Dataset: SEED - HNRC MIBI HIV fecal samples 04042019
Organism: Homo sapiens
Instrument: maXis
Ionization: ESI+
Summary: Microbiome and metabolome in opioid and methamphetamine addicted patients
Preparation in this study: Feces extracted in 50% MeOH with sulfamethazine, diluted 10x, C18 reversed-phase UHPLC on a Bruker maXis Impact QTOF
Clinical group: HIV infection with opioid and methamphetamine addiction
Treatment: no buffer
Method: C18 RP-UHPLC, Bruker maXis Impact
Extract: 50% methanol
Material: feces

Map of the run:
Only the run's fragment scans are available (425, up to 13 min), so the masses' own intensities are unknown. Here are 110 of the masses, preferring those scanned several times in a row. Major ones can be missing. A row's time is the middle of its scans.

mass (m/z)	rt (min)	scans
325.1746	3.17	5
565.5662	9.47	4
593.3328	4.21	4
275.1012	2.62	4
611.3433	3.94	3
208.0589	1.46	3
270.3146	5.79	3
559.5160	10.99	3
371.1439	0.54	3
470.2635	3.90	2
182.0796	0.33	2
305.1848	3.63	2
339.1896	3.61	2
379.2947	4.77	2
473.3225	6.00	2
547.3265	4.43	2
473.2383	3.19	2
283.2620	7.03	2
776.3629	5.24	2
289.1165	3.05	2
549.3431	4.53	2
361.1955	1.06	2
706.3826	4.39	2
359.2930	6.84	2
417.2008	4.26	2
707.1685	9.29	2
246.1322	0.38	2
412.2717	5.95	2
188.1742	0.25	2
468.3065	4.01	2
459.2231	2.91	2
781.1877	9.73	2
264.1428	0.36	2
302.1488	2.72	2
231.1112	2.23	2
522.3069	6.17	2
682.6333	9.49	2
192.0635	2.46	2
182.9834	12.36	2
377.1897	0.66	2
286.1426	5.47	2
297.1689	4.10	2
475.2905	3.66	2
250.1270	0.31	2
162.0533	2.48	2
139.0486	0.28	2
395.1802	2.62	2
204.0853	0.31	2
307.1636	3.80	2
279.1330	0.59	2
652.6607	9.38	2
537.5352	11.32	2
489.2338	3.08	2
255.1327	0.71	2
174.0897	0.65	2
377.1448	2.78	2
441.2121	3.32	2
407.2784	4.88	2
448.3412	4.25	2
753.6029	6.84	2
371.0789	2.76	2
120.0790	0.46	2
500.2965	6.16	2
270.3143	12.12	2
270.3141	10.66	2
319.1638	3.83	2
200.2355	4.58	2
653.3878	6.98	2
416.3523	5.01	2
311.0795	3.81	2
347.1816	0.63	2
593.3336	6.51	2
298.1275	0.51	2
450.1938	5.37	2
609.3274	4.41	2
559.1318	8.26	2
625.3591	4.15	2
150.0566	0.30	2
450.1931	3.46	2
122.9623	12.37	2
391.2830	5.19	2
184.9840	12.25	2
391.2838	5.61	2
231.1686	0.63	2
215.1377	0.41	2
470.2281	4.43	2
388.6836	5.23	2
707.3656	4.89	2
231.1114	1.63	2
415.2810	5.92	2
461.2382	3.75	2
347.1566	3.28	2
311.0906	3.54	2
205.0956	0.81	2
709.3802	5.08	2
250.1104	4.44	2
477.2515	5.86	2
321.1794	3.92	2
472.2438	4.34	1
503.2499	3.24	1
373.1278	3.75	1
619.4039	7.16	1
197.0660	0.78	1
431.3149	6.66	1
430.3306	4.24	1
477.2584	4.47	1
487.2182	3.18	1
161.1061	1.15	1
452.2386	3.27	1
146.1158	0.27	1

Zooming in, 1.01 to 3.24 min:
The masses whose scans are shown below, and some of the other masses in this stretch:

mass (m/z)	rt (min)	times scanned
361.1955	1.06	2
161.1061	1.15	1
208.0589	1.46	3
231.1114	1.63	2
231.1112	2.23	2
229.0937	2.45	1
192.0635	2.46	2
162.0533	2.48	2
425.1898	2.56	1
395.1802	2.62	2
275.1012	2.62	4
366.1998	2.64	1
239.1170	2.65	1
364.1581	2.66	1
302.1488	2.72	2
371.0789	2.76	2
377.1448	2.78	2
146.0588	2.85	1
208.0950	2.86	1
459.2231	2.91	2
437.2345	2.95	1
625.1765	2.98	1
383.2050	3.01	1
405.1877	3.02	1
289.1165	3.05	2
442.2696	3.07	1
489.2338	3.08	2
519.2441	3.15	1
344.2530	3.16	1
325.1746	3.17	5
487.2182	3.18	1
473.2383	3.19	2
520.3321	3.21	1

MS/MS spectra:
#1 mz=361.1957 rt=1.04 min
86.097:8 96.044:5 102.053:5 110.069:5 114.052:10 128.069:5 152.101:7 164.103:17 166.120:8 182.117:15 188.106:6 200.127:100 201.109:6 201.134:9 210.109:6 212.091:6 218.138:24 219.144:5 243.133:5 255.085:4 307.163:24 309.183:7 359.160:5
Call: Ion formula C16H29N2O7+; adduct and structure open. Confidence 0.93.
Assigned peaks: 86.097 C5H12N+; 96.044 C5H6NO+; 102.053 C4H8NO2+; 114.052 C5H8NO2+; 128.069 C6H10NO2+; 166.120 C10H16NO+; 182.117 C10H16NO2+; 188.106 C12H14NO+; 200.127 C10H18NO3+; 201.109 C10H17O4+; 210.109 C11H16NO3+; 212.091 C10H14NO4+; 218.138 C10H20NO4+; 243.133 C11H19N2O4+; 307.163 C16H23N2O4+ (3 H2O lost)

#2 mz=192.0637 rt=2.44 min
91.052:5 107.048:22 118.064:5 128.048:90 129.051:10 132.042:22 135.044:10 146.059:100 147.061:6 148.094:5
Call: [M+H]+, C10H9NO3, O=C(O)CC1C(O)=Nc2ccccc21, (2-oxo-2,3-dihydro-1H-indol-3-yl)acetic acid [level 2].
Assigned peaks: 118.064 C8H8N+ (C2H2O3 lost); 128.048 C9H6N+ (CH2O2 + H2O lost); 132.042 C8H6NO+ (C2H4O2 lost); 146.059 C9H8NO+ (CH2O2 lost)

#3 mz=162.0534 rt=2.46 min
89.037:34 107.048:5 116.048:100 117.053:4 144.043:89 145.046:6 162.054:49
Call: Likely formula C9H7NO2 ([M+H]+, ion C9H8NO2+). Confidence 0.99.
Ranked candidates for C9H7NO2 [M+H]+: 2,4-Quinolinediol, Oc1cc(O)c2ccccc2n1, p=18%; 2,8-Quinolinediol, O=c1ccc2cccc(O)c2[nH]1, p=6%; quinoline-2,6-diol, Oc1ccc2nc(O)ccc2c1, p=4%; 7-hydroxy-1H-quinolin-2-one, O=c1ccc2ccc(O)cc2[nH]1, p=4%; not listed, p=68%
Assigned peaks: 89.037 C7H5+ (C2H3NO2 lost); 107.048 C7H7O+ (C2HNO lost); 116.048 C8H6N+ (CH2O2 lost); 144.043 C9H6NO+ (H2O lost); 162.054 precursor

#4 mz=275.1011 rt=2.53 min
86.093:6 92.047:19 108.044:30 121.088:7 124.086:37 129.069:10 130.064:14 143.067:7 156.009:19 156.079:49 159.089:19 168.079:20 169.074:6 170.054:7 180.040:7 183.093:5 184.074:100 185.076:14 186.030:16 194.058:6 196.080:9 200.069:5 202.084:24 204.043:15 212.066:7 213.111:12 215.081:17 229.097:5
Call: Formula only (level 4): C14H14N2O4, [M+H]+.
Assigned peaks: 92.047 C6H6N+; 108.044 C6H6NO+; 129.069 C10H9+; 130.064 C9H8N+; 156.079 C11H10N+; 159.089 C10H11N2+; 168.079 C12H10N+; 169.074 C11H9N2+; 194.058 C13H8NO+; 200.069 C12H10NO2+ (C2H5NO2 lost); 202.084 C12H12NO2+ (C2H3NO2 lost); 215.081 C12H11N2O2+ (C2H4O2 lost); 229.097 C13H13N2O2+ (CH2O2 lost)

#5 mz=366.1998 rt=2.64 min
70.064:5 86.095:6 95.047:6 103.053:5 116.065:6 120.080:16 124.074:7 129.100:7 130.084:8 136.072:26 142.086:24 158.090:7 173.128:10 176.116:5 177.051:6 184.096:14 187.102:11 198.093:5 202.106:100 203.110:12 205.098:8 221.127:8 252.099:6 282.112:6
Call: Likely formula C18H27N3O5 ([M+H]+, ion C18H28N3O5+). A better scan would help confirm this. Confidence 0.89.
Assigned peaks: 70.064 C4H8N+; 86.095 C5H12N+; 103.053 C8H7+; 120.080 C8H10N+; 124.074 C7H10NO+; 129.100 C6H13N2O+; 130.084 C6H12NO2+; 142.086 C7H12NO2+; 158.090 C6H12N3O2+; 173.128 C8H17N2O2+; 176.116 C10H14N3+; 184.096 C9H14NO3+; 202.106 C9H16NO4+; 205.098 C16H13+; 221.127 C12H17N2O2+; 252.099 C16H14NO2+

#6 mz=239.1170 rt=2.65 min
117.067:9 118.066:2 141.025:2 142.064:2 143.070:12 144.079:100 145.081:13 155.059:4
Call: Tentative formulas, best first: C15H15N2O+ 0.49.

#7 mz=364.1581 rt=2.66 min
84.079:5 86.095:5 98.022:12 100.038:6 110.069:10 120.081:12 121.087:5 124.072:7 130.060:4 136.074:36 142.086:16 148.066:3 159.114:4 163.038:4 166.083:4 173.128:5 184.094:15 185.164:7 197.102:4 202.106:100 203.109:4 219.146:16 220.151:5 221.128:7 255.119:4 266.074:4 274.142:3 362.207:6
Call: Ion formula C15H26NO9+; adduct and structure open. A better scan would help confirm this. Confidence 0.96.
Ranked candidates for C15H27NO10 [M+H-H2O]+: CC(C)(COC1OC(CO)C(O)C(O)C1O)C(O)C(=O)NCCC(=O)O, p=10%; not listed, p=90%
Assigned peaks: 84.079 C5H10N+; 86.095 C5H12N+; 98.022 C4H4NO2+; 100.038 C4H6NO2+; 120.081 C8H10N+; 136.074 C8H10NO+; 142.086 C7H12NO2+; 184.094 C9H14NO3+; 197.102 C7H17O6+; 202.106 C9H16NO4+

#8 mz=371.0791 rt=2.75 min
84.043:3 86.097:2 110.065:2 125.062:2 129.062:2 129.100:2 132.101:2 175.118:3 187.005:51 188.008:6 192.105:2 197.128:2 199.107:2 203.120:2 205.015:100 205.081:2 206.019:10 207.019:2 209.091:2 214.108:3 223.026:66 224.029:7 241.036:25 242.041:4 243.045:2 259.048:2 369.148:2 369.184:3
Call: Tentative formulas, best first: C17H15N4O4S+ 0.24.

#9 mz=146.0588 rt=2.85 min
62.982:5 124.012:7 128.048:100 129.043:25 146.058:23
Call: Best ion formula, uncertain: C9H8NO+. Confidence 0.78.
Assigned peaks: 128.048 C9H6N+ (H2O lost); 146.058 precursor

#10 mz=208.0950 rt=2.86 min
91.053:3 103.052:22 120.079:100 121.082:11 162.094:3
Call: [M+H]+ of C11H13NO3, probably N-acetylphenylalanine, CC(=O)NC(Cc1ccccc1)C(=O)O. Confidence 0.90.
Ranked candidates for C11H13NO3 [M+H]+: N-acetylphenylalanine, CC(=O)NC(Cc1ccccc1)C(=O)O, p=90%; not listed, p=10%
Assigned peaks: 103.052 C8H7+; 120.079 C8H10N+ phenylalanine immonium

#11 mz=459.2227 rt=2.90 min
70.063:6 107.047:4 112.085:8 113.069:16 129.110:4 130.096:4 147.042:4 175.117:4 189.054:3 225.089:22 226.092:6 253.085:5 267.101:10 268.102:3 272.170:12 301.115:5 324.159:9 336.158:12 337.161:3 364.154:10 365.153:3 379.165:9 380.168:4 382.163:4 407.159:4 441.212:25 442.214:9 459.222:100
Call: Neutral losses: H2O to 441.212. Low-mass fragments fit 70.063 C4H8N+. Often a marker: 70.063 (proline immonium); isomers are possible. Tentative formulas, best first: C23H31N4O6+ 0.49.

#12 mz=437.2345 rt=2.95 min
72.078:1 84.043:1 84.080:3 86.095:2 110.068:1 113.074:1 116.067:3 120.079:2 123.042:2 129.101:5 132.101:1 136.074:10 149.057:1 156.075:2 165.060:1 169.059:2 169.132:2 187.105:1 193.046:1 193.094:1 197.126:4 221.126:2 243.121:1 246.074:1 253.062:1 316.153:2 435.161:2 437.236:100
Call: Low-mass fragments fit 86.095 C5H12N+, 84.080 C5H10N+. Often a marker: 86.095 (leucine or isoleucine immonium), 84.080 (lysine or pipecolate immonium); isomers are possible.

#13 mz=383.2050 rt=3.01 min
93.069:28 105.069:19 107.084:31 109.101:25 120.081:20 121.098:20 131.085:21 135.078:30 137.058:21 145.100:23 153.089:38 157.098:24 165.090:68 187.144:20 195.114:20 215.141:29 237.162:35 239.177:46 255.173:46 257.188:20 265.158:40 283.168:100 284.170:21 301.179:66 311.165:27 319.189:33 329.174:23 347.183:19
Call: Neutral losses: 2 H2O to 347.183, 3 H2O to 329.174, CH2O2 + H2O to 319.189. Low-mass fragments fit 145.100 C11H13+, 131.085 C10H11+, 109.101 C8H13+, 105.069 C8H9+. Tentative formulas, best first: C21H27N4O3+ 0.08.

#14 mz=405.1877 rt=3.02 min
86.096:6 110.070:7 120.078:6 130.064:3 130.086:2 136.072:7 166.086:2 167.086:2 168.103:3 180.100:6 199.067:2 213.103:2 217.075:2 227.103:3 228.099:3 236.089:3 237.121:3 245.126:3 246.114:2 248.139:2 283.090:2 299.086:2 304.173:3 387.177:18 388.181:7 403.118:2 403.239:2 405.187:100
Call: Neutral losses: H2O to 387.177. Low-mass fragments fit 130.064 C9H8N+, 86.096 C5H12N+. Often a marker: 86.096 (leucine or isoleucine immonium); isomers are possible.

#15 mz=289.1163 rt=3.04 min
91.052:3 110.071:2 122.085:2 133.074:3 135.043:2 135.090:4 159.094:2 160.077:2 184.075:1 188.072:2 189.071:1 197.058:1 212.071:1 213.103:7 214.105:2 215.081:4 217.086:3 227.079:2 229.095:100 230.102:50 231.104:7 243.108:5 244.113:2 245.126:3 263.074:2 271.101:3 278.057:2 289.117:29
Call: Likely formula C15H16N2O4 ([M+H]+, ion C15H17N2O4+). Confidence 0.78.
Assigned peaks: 229.095 C13H13N2O2+ (C2H4O2 lost); 243.108 C14H15N2O2+ (CH2O2 lost); 289.117 precursor

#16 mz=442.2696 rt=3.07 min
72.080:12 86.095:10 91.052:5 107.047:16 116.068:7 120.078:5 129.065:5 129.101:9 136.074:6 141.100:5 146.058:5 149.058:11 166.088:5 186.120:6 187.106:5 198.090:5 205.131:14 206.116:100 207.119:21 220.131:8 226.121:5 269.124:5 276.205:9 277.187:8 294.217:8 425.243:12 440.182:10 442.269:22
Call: Likely formula C25H35N3O4 ([M+H]+, ion C25H36N3O4+). Confidence 0.81.
Ranked candidates for C25H35N3O4 [M+H]+: NCCCCN(CCCNC(=O)CCc1ccc(O)cc1)C(=O)CCc1ccc(O)cc1 (in silico), p=13%; O=C(CCc1ccc(O)cc1)NCCCCNCCCNC(=O)CCc1ccc(O)cc1 (in silico), p=5%; not listed, p=82%
Assigned peaks: 72.080 C4H10N+; 86.095 C5H12N+; 91.052 C7H7+; 107.047 C7H7O+; 116.068 C5H10NO2+; 120.078 C8H10N+; 129.065 C5H9N2O2+; 129.101 C6H13N2O+; 136.074 C8H10NO+; 141.100 C7H13N2O+; 146.058 C9H8NO+; 149.058 C9H9O2+; 186.120 C8H16N3O2+; 187.106 C8H15N2O3+; 198.090 C13H12NO+; 205.131 C12H17N2O+; 206.116 C12H16NO2+; 220.131 C13H18NO2+; 226.121 C15H16NO+; 269.124 C16H17N2O2+; 276.205 C16H26N3O+; 277.187 C16H25N2O2+; 442.269 precursor

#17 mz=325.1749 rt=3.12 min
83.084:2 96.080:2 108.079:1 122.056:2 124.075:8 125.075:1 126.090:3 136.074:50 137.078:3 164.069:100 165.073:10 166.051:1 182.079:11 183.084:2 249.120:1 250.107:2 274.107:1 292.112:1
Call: Best ion formula, uncertain: C19H26NaO3+. This ion alone may not settle the call. Some main peaks are unassigned, so the spectrum may be mixed.

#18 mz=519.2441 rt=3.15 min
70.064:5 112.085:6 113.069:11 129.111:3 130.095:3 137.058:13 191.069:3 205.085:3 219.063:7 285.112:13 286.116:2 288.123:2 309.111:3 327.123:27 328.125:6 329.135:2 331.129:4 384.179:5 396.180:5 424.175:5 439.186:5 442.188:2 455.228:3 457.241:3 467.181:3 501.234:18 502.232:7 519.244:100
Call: Neutral losses: H2O to 501.234. Low-mass fragments fit 130.095 C5H12N3O+, 70.064 C4H8N+. Often a marker: 70.064 (proline immonium); isomers are possible.

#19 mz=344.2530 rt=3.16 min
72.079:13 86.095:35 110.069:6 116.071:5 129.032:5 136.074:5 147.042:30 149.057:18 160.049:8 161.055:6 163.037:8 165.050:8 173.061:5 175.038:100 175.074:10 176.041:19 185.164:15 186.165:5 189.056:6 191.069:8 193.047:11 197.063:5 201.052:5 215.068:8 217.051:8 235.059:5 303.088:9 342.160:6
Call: [M+H]+ of C17H33N3O4; a weak lead is Leu-Ile-Val, CCC(C)C(NC(=O)C(N)CC(C)C)C(=O)NC(C(=O)O)C(C)C or something close to it. A better scan would help confirm this. Confidence 0.51.
Assigned peaks: 72.079 C4H10N+; 86.095 C5H12N+; 116.071 C5H10NO2+; 129.032 C9H5O+; 136.074 C8H10NO+; 147.042 C9H7O2+; 161.055 C5H9N2O4+; 163.037 C9H7O3+; 175.038 C10H7O3+; 175.074 C11H11O2+; 185.164 C10H21N2O+

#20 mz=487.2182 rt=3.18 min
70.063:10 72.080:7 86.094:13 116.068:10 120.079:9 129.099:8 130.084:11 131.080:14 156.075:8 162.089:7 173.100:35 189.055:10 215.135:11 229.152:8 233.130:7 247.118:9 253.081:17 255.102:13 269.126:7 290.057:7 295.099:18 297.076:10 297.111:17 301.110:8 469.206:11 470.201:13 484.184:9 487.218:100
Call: Neutral losses: H2O to 469.206. Low-mass fragments fit 173.100 C6H13N4O2+, 116.068 C5H10NO2+, 86.094 C5H12N+, 72.080 C4H10N+, 70.063 C4H8N+. Often a marker: 86.094 (leucine or isoleucine immonium), 70.063 (proline immonium); isomers are possible. Tentative formulas, best first: C24H31N4O7+ 0.10.

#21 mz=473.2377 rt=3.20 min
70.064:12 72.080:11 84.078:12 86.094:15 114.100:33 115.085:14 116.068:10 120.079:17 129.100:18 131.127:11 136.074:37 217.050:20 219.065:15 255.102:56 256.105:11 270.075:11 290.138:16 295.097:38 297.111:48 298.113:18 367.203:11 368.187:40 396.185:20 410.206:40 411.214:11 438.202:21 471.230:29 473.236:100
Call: Low-mass fragments fit 131.127 C5H15N4+, 116.068 C5H10NO2+, 115.085 C5H11N2O+, 84.078 C5H10N+, 72.080 C4H10N+, 70.064 C4H8N+. Often a marker: 84.078 (lysine or pipecolate immonium), 70.064 (proline immonium); isomers are possible.

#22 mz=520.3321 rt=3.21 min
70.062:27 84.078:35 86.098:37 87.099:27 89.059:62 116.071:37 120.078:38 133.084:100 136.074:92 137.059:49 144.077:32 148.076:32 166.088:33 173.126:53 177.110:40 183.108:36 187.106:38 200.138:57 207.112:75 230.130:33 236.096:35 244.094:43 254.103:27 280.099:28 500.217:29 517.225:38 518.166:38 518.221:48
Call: Ion formula C22H50NO12+; adduct and structure open. A better scan would help confirm this. Confidence 0.97.
Assigned peaks: 89.059 C4H9O2+; 133.084 C6H13O3+; 137.059 C8H9O2+; 177.110 C8H17O4+; 244.094 C14H14NO3+; 280.099 C10H18NO8+

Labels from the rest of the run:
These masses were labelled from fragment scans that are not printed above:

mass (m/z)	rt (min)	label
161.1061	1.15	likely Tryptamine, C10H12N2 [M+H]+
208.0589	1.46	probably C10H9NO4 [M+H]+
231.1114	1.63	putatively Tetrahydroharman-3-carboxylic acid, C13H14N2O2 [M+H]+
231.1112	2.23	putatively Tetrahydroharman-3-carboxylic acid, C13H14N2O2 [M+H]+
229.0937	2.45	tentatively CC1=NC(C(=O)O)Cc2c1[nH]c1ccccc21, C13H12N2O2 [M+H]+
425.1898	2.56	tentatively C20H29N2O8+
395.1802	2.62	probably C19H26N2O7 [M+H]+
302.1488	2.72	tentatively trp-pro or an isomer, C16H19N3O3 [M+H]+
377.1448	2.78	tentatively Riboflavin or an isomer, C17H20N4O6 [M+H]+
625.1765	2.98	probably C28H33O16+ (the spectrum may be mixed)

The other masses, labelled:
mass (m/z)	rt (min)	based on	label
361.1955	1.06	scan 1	C16H29N2O7+
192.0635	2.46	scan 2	putatively (2-oxo-2,3-dihydro-1H-indol-3-yl)acetic acid, C10H9NO3 [M+H]+
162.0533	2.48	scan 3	probably C9H7NO2 [M+H]+
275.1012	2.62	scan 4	probably C14H14N2O4 [M+H]+
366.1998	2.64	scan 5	probably C18H27N3O5 [M+H]+
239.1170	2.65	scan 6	unknown
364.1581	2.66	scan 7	probably C15H26NO9+
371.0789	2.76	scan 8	unknown
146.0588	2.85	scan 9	tentatively C9H8NO+
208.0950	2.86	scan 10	likely N-acetylphenylalanine, C11H13NO3 [M+H]+
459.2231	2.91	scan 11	unknown
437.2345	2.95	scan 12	unknown
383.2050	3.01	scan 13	unknown
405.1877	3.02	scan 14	unknown
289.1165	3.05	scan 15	probably C15H16N2O4 [M+H]+
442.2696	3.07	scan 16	probably C25H35N3O4 [M+H]+
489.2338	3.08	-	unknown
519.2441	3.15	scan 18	unknown
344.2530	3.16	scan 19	tentatively Leu-Ile-Val or an isomer, C17H33N3O4 [M+H]+
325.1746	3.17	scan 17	tentatively C19H26NaO3+ (the spectrum may be mixed)
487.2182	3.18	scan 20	unknown
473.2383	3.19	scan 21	unknown
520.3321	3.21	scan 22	probably C22H50NO12+